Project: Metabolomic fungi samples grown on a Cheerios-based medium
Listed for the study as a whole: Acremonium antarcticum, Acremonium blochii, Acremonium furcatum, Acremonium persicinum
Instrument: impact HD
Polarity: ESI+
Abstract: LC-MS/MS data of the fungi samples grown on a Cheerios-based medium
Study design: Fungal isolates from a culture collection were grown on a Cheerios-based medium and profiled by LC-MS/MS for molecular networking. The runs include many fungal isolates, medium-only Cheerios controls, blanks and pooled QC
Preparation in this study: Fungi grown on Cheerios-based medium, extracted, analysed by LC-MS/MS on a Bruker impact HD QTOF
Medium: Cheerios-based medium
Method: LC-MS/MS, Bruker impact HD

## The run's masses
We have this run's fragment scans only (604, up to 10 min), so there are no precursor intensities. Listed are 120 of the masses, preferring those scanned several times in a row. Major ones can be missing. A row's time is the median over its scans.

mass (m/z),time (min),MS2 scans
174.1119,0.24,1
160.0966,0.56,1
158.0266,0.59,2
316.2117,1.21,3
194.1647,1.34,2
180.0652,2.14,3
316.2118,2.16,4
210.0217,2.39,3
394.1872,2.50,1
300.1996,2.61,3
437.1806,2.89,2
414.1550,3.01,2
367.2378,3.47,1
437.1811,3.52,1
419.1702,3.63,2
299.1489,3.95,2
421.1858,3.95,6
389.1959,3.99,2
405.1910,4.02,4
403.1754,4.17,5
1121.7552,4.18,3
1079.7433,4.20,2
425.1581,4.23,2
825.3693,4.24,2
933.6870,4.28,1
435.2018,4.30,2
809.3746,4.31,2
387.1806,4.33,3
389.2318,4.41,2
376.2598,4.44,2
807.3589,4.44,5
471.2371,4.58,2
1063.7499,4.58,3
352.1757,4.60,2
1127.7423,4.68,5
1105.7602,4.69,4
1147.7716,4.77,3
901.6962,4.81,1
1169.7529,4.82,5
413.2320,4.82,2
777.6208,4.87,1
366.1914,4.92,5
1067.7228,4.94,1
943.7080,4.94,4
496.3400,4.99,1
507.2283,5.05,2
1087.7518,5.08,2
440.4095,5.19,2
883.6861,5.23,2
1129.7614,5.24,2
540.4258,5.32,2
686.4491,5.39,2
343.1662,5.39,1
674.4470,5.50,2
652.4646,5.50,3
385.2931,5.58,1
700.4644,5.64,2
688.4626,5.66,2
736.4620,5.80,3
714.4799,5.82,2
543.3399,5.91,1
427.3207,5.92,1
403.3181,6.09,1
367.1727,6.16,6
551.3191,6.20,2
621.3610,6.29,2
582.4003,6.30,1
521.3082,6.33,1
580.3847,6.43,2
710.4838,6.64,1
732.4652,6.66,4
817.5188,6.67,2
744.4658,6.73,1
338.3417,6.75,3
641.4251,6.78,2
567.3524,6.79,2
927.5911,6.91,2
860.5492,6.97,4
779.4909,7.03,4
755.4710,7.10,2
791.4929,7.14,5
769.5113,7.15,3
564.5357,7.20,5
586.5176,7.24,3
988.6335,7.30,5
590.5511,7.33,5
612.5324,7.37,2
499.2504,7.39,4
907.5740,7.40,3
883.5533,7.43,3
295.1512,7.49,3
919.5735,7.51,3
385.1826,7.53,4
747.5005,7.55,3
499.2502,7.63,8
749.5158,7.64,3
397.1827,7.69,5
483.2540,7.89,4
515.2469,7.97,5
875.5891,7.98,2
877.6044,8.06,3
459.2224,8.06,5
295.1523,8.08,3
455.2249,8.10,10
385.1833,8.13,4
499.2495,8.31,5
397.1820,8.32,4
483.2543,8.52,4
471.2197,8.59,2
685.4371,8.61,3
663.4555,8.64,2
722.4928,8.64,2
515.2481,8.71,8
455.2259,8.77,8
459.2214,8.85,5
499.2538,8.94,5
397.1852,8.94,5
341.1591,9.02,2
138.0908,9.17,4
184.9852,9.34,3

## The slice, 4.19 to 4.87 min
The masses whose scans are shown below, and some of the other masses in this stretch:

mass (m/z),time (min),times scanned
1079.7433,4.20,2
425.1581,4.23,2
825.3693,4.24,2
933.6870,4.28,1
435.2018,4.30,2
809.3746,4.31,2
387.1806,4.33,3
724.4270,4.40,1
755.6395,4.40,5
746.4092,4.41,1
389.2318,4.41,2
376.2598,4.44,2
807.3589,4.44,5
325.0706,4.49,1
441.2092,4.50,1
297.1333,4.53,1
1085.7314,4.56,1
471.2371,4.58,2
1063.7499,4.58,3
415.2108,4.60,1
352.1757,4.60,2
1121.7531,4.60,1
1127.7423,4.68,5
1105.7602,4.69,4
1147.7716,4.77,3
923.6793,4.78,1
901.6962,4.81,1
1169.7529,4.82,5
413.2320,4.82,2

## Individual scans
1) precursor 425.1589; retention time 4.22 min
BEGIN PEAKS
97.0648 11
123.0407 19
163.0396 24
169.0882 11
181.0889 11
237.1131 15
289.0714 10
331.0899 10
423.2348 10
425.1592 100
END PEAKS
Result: C22H26NaO7+; most likely C22H26O7 as [M+Na]+. No structure assigned. Another ion of the same compound would help confirm this. Confidence 0.74.
Peak formulas, by exact mass: 97.0648 C6H9O+; 163.0396 C9H7O3+; 237.1131 C13H17O4+; 289.0714 C15H13O6+; 425.1592 C22H26NaO7+ precursor

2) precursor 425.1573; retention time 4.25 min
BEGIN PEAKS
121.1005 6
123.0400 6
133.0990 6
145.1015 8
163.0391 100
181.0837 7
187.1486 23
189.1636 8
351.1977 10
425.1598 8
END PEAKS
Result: Best ion formula, uncertain: C22H26NaO7+. Confidence 0.57.
Peak formulas, by exact mass: 121.1005 C9H13+; 145.1015 C11H13+; 163.0391 C9H7O3+; 187.1486 C14H19+; 189.1636 C14H21+; 425.1598 C22H26NaO7+ precursor

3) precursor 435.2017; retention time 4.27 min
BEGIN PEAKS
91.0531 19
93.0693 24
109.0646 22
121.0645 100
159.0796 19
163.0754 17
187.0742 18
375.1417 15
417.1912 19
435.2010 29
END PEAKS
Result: Best ion formula, uncertain: C23H31O8+. Confidence 0.69.
Peak formulas, by exact mass: 91.0531 C7H7+; 93.0693 C7H9+; 109.0646 C7H9O+; 121.0645 C8H9O+; 159.0796 C11H11O+; 163.0754 C10H11O2+; 187.0742 C12H11O2+; 375.1417 C20H23O7+ (C3H8O lost); 417.1912 C23H29O7+ (H2O lost); 435.2010 C23H31O8+ precursor

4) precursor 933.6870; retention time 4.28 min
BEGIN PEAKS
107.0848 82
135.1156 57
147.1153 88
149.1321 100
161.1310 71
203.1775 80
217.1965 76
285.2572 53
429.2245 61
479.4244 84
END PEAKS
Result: Small ions: 149.1321 C11H17+, 107.0848 C8H11+.

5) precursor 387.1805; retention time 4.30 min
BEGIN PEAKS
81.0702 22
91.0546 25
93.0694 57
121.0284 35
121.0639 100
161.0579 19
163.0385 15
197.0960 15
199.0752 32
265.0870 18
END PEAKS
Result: C22H27O6+; most likely C22H26O6 as [M+H]+. No structure assigned. Confidence 0.77.
Peak formulas, by exact mass: 81.0702 C6H9+; 91.0546 C7H7+; 93.0694 C7H9+; 121.0284 C7H5O2+; 121.0639 C8H9O+; 161.0579 C10H9O2+; 163.0385 C9H7O3+; 197.0960 C14H13O+; 199.0752 C13H11O2+

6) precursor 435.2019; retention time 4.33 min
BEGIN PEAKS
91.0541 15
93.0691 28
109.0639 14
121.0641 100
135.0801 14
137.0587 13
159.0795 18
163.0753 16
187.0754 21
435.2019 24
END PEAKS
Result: Best ion formula, uncertain: C23H31O8+. Confidence 0.69.
Peak formulas, by exact mass: 91.0541 C7H7+; 93.0691 C7H9+; 109.0639 C7H9O+; 121.0641 C8H9O+; 135.0801 C9H11O+; 159.0795 C11H11O+; 163.0753 C10H11O2+; 187.0754 C12H11O2+; 435.2019 C23H31O8+ precursor

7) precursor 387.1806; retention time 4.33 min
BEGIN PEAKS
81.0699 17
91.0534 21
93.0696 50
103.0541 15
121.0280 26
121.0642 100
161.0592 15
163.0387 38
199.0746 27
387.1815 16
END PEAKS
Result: C22H27O6+; most likely C22H26O6 as [M+H]+. No structure assigned. Confidence 0.81.
Peak formulas, by exact mass: 81.0699 C6H9+; 91.0534 C7H7+; 93.0696 C7H9+; 103.0541 C8H7+; 121.0280 C7H5O2+; 121.0642 C8H9O+; 161.0592 C10H9O2+; 163.0387 C9H7O3+; 199.0746 C13H11O2+; 387.1815 C22H27O6+ precursor

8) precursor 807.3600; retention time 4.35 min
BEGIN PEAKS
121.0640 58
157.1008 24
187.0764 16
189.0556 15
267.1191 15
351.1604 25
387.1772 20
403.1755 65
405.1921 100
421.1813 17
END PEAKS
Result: Small ions: 157.1008 C12H13+.

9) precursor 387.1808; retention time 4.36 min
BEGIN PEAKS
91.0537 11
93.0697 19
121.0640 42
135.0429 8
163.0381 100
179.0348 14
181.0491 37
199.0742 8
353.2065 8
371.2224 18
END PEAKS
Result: C22H27O6+; most likely C22H26O6 as [M+H]+. No structure assigned. Confidence 0.80.
Peak formulas, by exact mass: 91.0537 C7H7+; 93.0697 C7H9+; 121.0640 C8H9O+; 135.0429 C8H7O2+; 163.0381 C9H7O3+; 181.0491 C9H9O4+; 199.0742 C13H11O2+

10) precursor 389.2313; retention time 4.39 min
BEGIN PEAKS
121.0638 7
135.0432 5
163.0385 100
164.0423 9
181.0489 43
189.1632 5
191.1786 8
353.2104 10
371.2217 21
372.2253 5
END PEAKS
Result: [M+H]+ of C23H32O5; a weak lead is Mer-NF5003E, CC1CCC2C(C)(C)C(O)CCC2(C)C12Cc1c(O)cc(CO)c(C=O)c1O2 or something close to it. Confidence 0.62.
Ranked candidates for C23H32O5 [M+H]+: Mer-NF5003E, CC1CCC2C(C)(C)C(O)CCC2(C)C12Cc1c(O)cc(CO)c(C=O)c1O2, p=0.36; Myrothecisin D, CC1CCC2C(=CCC(O)C2(C)C)C1(C)Cc1c(O)cc(CO)c(C=O)c1O, p=0.19; CC1CCC2C(C)(C)C(O)CCC2(C)C12Cc1c(cc(CO)c(C=O)c1O)O2, p=0.13; none of these, p=0.32
Peak formulas, by exact mass: 121.0638 C8H9O+; 135.0432 C8H7O2+; 163.0385 C9H7O3+; 181.0489 C9H9O4+; 189.1632 C14H21+; 191.1786 C14H23+; 353.2104 C23H29O3+ (2 H2O lost); 371.2217 C23H31O4+ (H2O lost)

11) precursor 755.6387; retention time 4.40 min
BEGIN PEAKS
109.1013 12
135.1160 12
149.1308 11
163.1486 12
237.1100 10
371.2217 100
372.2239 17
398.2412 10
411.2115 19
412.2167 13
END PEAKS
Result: Small ions: 163.1486 C12H19+, 135.1160 C10H15+, 109.1013 C8H13+.

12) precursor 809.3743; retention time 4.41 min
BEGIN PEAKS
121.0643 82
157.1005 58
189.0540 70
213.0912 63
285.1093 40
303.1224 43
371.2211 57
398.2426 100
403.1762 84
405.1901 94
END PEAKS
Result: The ion at 405.1901 would be the monomer if this is a proton-bound dimer. Small ions: 157.1005 C12H13+.

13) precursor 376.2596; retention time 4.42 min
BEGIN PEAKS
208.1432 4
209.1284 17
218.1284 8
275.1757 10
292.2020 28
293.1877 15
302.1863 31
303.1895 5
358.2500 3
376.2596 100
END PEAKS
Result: [M+H]+ of C21H33N3O3, probably CC(C)(C)C(=O)Nc1cc(NC(=O)C(C)(C)C)cc(NC(=O)C(C)(C)C)c1. Confidence 0.71.
Ranked candidates for C21H33N3O3 [M+H]+: CC(C)(C)C(=O)Nc1cc(NC(=O)C(C)(C)C)cc(NC(=O)C(C)(C)C)c1, p=0.71; none of these, p=0.29
Peak formulas, by exact mass: 208.1432 C11H18N3O+; 209.1284 C11H17N2O2+; 218.1284 C12H16N3O+; 275.1757 C16H23N2O2+ (piece *c1cc(NC(=O)C(C)(C)C)cc(NC(=O)C(C)(C)C)c1); 292.2020 C16H26N3O2+ (piece *Nc1cc(NC(=O)C(C)(C)C)cc(NC(=O)C(C)(C)C)c1); 302.1863 C17H24N3O2+ (C4H10O lost); 358.2500 C21H32N3O2+ (H2O lost); 376.2596 C21H34N3O3+ precursor

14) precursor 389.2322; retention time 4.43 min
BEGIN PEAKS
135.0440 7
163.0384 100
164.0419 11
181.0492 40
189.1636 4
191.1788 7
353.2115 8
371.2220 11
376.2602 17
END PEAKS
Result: [M+H]+ of C23H32O5; a weak lead is Mer-NF5003E, CC1CCC2C(C)(C)C(O)CCC2(C)C12Cc1c(O)cc(CO)c(C=O)c1O2 or something close to it. Confidence 0.61.
Ranked candidates for C23H32O5 [M+H]+: Mer-NF5003E, CC1CCC2C(C)(C)C(O)CCC2(C)C12Cc1c(O)cc(CO)c(C=O)c1O2, p=0.35; Myrothecisin D, CC1CCC2C(=CCC(O)C2(C)C)C1(C)Cc1c(O)cc(CO)c(C=O)c1O, p=0.19; CC1CCC2C(C)(C)C(O)CCC2(C)C12Cc1c(cc(CO)c(C=O)c1O)O2, p=0.13; none of these, p=0.33
Peak formulas, by exact mass: 135.0440 C8H7O2+; 163.0384 C9H7O3+; 181.0492 C9H9O4+; 189.1636 C14H21+; 191.1788 C14H23+; 353.2115 C23H29O3+ (2 H2O lost); 371.2220 C23H31O4+ (H2O lost)

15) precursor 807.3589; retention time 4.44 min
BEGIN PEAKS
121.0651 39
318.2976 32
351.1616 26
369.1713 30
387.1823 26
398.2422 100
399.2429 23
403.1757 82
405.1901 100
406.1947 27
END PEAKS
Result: Small ions: 121.0651 C8H9O+.

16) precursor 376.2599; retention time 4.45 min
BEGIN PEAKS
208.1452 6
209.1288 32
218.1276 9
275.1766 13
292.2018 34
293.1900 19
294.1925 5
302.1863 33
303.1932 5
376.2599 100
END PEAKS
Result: [M+H]+ of C21H33N3O3, probably CC(C)(C)C(=O)Nc1cc(NC(=O)C(C)(C)C)cc(NC(=O)C(C)(C)C)c1. Confidence 0.70. Likely class: Benzene and substituted derivatives.
Ranked candidates for C21H33N3O3 [M+H]+: CC(C)(C)C(=O)Nc1cc(NC(=O)C(C)(C)C)cc(NC(=O)C(C)(C)C)c1, p=0.70; none of these, p=0.30
Peak formulas, by exact mass: 209.1288 C11H17N2O2+; 218.1276 C12H16N3O+; 275.1766 C16H23N2O2+ (piece *c1cc(NC(=O)C(C)(C)C)cc(NC(=O)C(C)(C)C)c1); 292.2018 C16H26N3O2+ (piece *Nc1cc(NC(=O)C(C)(C)C)cc(NC(=O)C(C)(C)C)c1); 302.1863 C17H24N3O2+ (C4H10O lost); 303.1932 C19H27O3+ (C2H7N3 lost); 376.2599 C21H34N3O3+ precursor

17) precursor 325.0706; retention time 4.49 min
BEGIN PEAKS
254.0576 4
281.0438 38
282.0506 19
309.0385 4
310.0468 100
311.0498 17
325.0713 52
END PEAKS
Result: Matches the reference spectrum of Sterigmatocystin. Formula C18H12O6, ion [M+H]+, structure COc1cc2c(c3oc4cccc(O)c4c(=O)c13)C1C=COC1O2.
Peak formulas, by exact mass: 281.0438 C16H9O5+ (C2H4O lost); 309.0385 C17H9O6+ (CH4 lost); 325.0713 C18H13O6+ precursor

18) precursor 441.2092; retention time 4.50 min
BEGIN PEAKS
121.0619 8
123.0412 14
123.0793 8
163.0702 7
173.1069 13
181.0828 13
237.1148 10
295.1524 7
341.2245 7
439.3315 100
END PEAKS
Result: Best ion formula, uncertain: C20H34NaO9+. A better scan would help confirm this. Much of the strong signal is not assigned to this ion.

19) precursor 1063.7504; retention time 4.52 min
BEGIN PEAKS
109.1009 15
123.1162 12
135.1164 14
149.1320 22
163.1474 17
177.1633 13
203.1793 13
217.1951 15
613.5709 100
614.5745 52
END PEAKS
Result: Small ions: 163.1474 C12H19+, 149.1320 C11H17+, 135.1164 C10H15+, 123.1162 C9H15+, 109.1009 C8H13+.

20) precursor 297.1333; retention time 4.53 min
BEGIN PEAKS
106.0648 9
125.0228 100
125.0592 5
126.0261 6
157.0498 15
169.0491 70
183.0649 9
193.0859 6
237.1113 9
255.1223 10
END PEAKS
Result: C15H21O6+; most likely C15H20O6 as [M+H]+. No structure assigned. Confidence 0.81.
Peak formulas, by exact mass: 125.0228 C6H5O3+; 125.0592 C7H9O2+; 157.0498 C7H9O4+; 169.0491 C8H9O4+; 183.0649 C9H11O4+; 193.0859 C11H13O3+; 237.1113 C13H17O4+ (C2H4O2 lost); 255.1223 C13H19O5+ (C2H2O lost)

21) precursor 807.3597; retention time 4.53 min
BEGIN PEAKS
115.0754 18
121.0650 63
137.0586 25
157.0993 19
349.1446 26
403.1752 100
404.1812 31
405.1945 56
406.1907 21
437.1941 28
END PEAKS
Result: No confident match or formula.

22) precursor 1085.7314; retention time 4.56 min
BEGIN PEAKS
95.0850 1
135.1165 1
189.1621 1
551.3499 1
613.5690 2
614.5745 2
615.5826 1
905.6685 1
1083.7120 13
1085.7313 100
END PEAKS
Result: Precursor loses C6H12O6 to 905.6685. Small ions: 135.1165 C10H15+, 95.0850 C7H11+.

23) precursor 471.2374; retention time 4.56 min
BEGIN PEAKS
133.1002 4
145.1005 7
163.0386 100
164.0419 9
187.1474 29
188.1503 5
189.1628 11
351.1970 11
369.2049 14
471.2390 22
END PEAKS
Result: The ion is C27H35O7+. Confidence 0.99.
Peak formulas, by exact mass: 133.1002 C10H13+; 145.1005 C11H13+; 163.0386 C9H7O3+; 187.1474 C14H19+; 189.1628 C14H21+; 351.1970 C23H27O3+; 369.2049 C23H29O4+; 471.2390 C27H35O7+ precursor

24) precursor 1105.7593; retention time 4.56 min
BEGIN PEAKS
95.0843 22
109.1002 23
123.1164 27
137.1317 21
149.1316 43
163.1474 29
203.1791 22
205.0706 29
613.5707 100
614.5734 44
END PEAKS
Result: Small ions: 163.1474 C12H19+, 149.1316 C11H17+, 137.1317 C10H17+, 123.1164 C9H15+.

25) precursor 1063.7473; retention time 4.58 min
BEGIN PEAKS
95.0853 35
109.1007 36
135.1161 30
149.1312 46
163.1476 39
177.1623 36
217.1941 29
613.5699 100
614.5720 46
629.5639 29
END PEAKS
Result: Small ions: 163.1476 C12H19+, 135.1161 C10H15+, 109.1007 C8H13+, 95.0853 C7H11+.

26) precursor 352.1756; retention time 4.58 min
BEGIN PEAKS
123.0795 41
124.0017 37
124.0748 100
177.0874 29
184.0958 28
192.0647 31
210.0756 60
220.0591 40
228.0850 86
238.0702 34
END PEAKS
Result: C18H26NO6+; most likely C18H25NO6 as [M+H]+. No structure assigned. Confidence 0.96.
Ranked candidates for C18H25NO6 [M+H]+: Demethyl-harzianic acid, CCCC=CC=CC(O)=C1C(=O)NC(CC(O)(C(=O)O)C(C)C)C1=O, p=0.49; none of these, p=0.51
Peak formulas, by exact mass: 123.0795 C8H11O+; 124.0748 C7H10NO+; 184.0958 C9H14NO3+; 192.0647 C10H10NO3+; 210.0756 C10H12NO4+; 220.0591 C11H10NO4+; 228.0850 C10H14NO5+; 238.0702 C11H12NO5+

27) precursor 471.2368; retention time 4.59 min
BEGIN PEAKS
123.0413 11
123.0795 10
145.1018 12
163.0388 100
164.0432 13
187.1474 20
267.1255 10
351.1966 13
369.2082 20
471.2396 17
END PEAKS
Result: C27H35O7+; most likely C27H34O7 as [M+H]+. No structure assigned. Confidence 0.79.
Ranked candidates for C27H36O8 [M+H-H2O]+: Stachybonoid D, CC(=O)OC1CC2(C)C(CCC(C)C23Cc2c(O)cc(CO)c(C=O)c2O3)C(C)(C)C1OC(C)=O, p=0.14; none of these, p=0.86
Peak formulas, by exact mass: 123.0795 C8H11O+; 145.1018 C11H13+; 163.0388 C9H7O3+; 187.1474 C14H19+; 351.1966 C23H27O3+; 471.2396 C27H35O7+ precursor

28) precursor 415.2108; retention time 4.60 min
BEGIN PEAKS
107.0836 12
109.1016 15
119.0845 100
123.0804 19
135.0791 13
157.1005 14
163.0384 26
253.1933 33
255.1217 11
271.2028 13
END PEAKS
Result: Best ion formula, uncertain: C24H31O6+. Confidence 0.78.
Peak formulas, by exact mass: 109.1016 C8H13+; 119.0845 C9H11+; 123.0804 C8H11O+; 135.0791 C9H11O+; 157.1005 C12H13+; 163.0384 C9H7O3+; 253.1933 C19H25+; 255.1217 C13H19O5+; 271.2028 C19H27O+

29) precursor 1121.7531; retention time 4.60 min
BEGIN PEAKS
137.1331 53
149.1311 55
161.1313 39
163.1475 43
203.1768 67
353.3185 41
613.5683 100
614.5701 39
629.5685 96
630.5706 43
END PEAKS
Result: Small ions: 163.1475 C12H19+, 137.1331 C10H17+.

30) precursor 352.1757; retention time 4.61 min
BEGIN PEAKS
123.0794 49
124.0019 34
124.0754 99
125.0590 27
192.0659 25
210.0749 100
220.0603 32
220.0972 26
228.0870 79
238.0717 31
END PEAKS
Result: C18H26NO6+; most likely C18H25NO6 as [M+H]+. No structure assigned. Confidence 0.95.
Ranked candidates for C18H25NO6 [M+H]+: Demethyl-harzianic acid, CCCC=CC=CC(O)=C1C(=O)NC(CC(O)(C(=O)O)C(C)C)C1=O, p=0.49; none of these, p=0.51
Peak formulas, by exact mass: 123.0794 C8H11O+; 124.0754 C7H10NO+; 125.0590 C7H9O2+; 192.0659 C10H10NO3+; 210.0749 C10H12NO4+; 220.0603 C11H10NO4+; 220.0972 C12H14NO3+; 228.0870 C10H14NO5+; 238.0717 C11H12NO5+

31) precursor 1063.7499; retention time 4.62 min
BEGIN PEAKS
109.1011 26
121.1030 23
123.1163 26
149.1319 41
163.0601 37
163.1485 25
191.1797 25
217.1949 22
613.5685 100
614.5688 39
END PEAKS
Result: Small ions: 163.1485 C12H19+, 149.1319 C11H17+, 123.1163 C9H15+, 109.1011 C8H13+.

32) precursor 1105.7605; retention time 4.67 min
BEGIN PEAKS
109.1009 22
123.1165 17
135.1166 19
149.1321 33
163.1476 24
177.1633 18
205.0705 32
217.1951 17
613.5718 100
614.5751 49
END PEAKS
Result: Small ions: 163.1476 C12H19+, 149.1321 C11H17+, 135.1166 C10H15+, 123.1165 C9H15+, 109.1009 C8H13+.

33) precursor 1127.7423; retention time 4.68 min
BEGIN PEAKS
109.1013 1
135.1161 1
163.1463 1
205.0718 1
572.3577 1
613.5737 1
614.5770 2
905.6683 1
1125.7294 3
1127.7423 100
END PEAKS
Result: Small ions: 135.1161 C10H15+, 109.1013 C8H13+.

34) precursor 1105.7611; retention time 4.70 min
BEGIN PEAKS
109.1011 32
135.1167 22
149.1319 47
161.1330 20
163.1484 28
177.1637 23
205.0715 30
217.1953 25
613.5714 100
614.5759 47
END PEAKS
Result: Small ions: 163.1484 C12H19+, 161.1330 C12H17+, 149.1319 C11H17+, 135.1167 C10H15+, 109.1011 C8H13+.

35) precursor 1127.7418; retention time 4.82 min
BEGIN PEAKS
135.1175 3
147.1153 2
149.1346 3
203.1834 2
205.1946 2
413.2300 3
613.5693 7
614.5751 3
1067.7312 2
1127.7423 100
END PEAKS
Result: Small ions: 135.1175 C10H15+.

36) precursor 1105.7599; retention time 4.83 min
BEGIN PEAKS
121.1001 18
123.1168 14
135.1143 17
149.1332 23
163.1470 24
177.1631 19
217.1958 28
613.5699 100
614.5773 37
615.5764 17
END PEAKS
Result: Small ions: 149.1332 C11H17+, 123.1168 C9H15+.

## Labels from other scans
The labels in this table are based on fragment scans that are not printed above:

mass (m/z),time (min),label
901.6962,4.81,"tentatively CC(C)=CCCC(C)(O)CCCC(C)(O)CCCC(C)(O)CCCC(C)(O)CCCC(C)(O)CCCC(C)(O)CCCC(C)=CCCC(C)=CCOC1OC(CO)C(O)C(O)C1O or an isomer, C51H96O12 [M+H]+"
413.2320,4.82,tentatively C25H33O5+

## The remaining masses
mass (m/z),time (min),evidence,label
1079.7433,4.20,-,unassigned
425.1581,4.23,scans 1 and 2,probably C22H26O7 [M+Na]+
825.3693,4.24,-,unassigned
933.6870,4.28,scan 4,unassigned
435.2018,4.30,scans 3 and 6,tentatively C23H31O8+
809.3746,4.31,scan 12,unassigned
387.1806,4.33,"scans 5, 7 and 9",probably C22H26O6 [M+H]+
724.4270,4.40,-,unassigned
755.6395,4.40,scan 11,unassigned
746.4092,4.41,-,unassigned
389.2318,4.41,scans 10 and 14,"tentatively Mer-NF5003E or an isomer, C23H32O5 [M+H]+"
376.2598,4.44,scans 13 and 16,"likely CC(C)(C)C(=O)Nc1cc(NC(=O)C(C)(C)C)cc(NC(=O)C(C)(C)C)c1, C21H33N3O3 [M+H]+, usually a lab contaminant"
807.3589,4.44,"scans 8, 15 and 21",unassigned
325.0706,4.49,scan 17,"putatively Sterigmatocystin, C18H12O6 [M+H]+"
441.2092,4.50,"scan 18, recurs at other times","tentatively C20H34NaO9+ (the spectrum may be mixed) (perhaps background, or a peak's tail)"
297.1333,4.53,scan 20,probably C15H20O6 [M+H]+
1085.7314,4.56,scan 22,unassigned
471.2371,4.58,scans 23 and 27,probably C27H34O7 [M+H]+
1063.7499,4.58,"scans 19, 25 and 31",unassigned
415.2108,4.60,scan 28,tentatively C24H31O6+
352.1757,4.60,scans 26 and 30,probably C18H25NO6 [M+H]+
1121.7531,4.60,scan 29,unassigned
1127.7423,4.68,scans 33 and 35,unassigned
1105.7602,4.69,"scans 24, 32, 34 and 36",unassigned
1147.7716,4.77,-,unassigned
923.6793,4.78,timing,probably [M+Na]+ of the molecule that gives 901.6962 (C51H96O12)
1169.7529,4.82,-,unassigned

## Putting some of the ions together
- At 4.81 min, 2 masses probably come from one molecule, tentatively CC(C)=CCCC(C)(O)CCCC(C)(O)CCCC(C)(O)CCCC(C)(O)CCCC(C)(O)CCCC(C)(O)CCCC(C)=CCCC(C)=CCOC1OC(CO)C(O)C(O)C1O or an isomer (C51H96O12): 901.6962 [M+H]+ and 923.6793 [M+Na]+.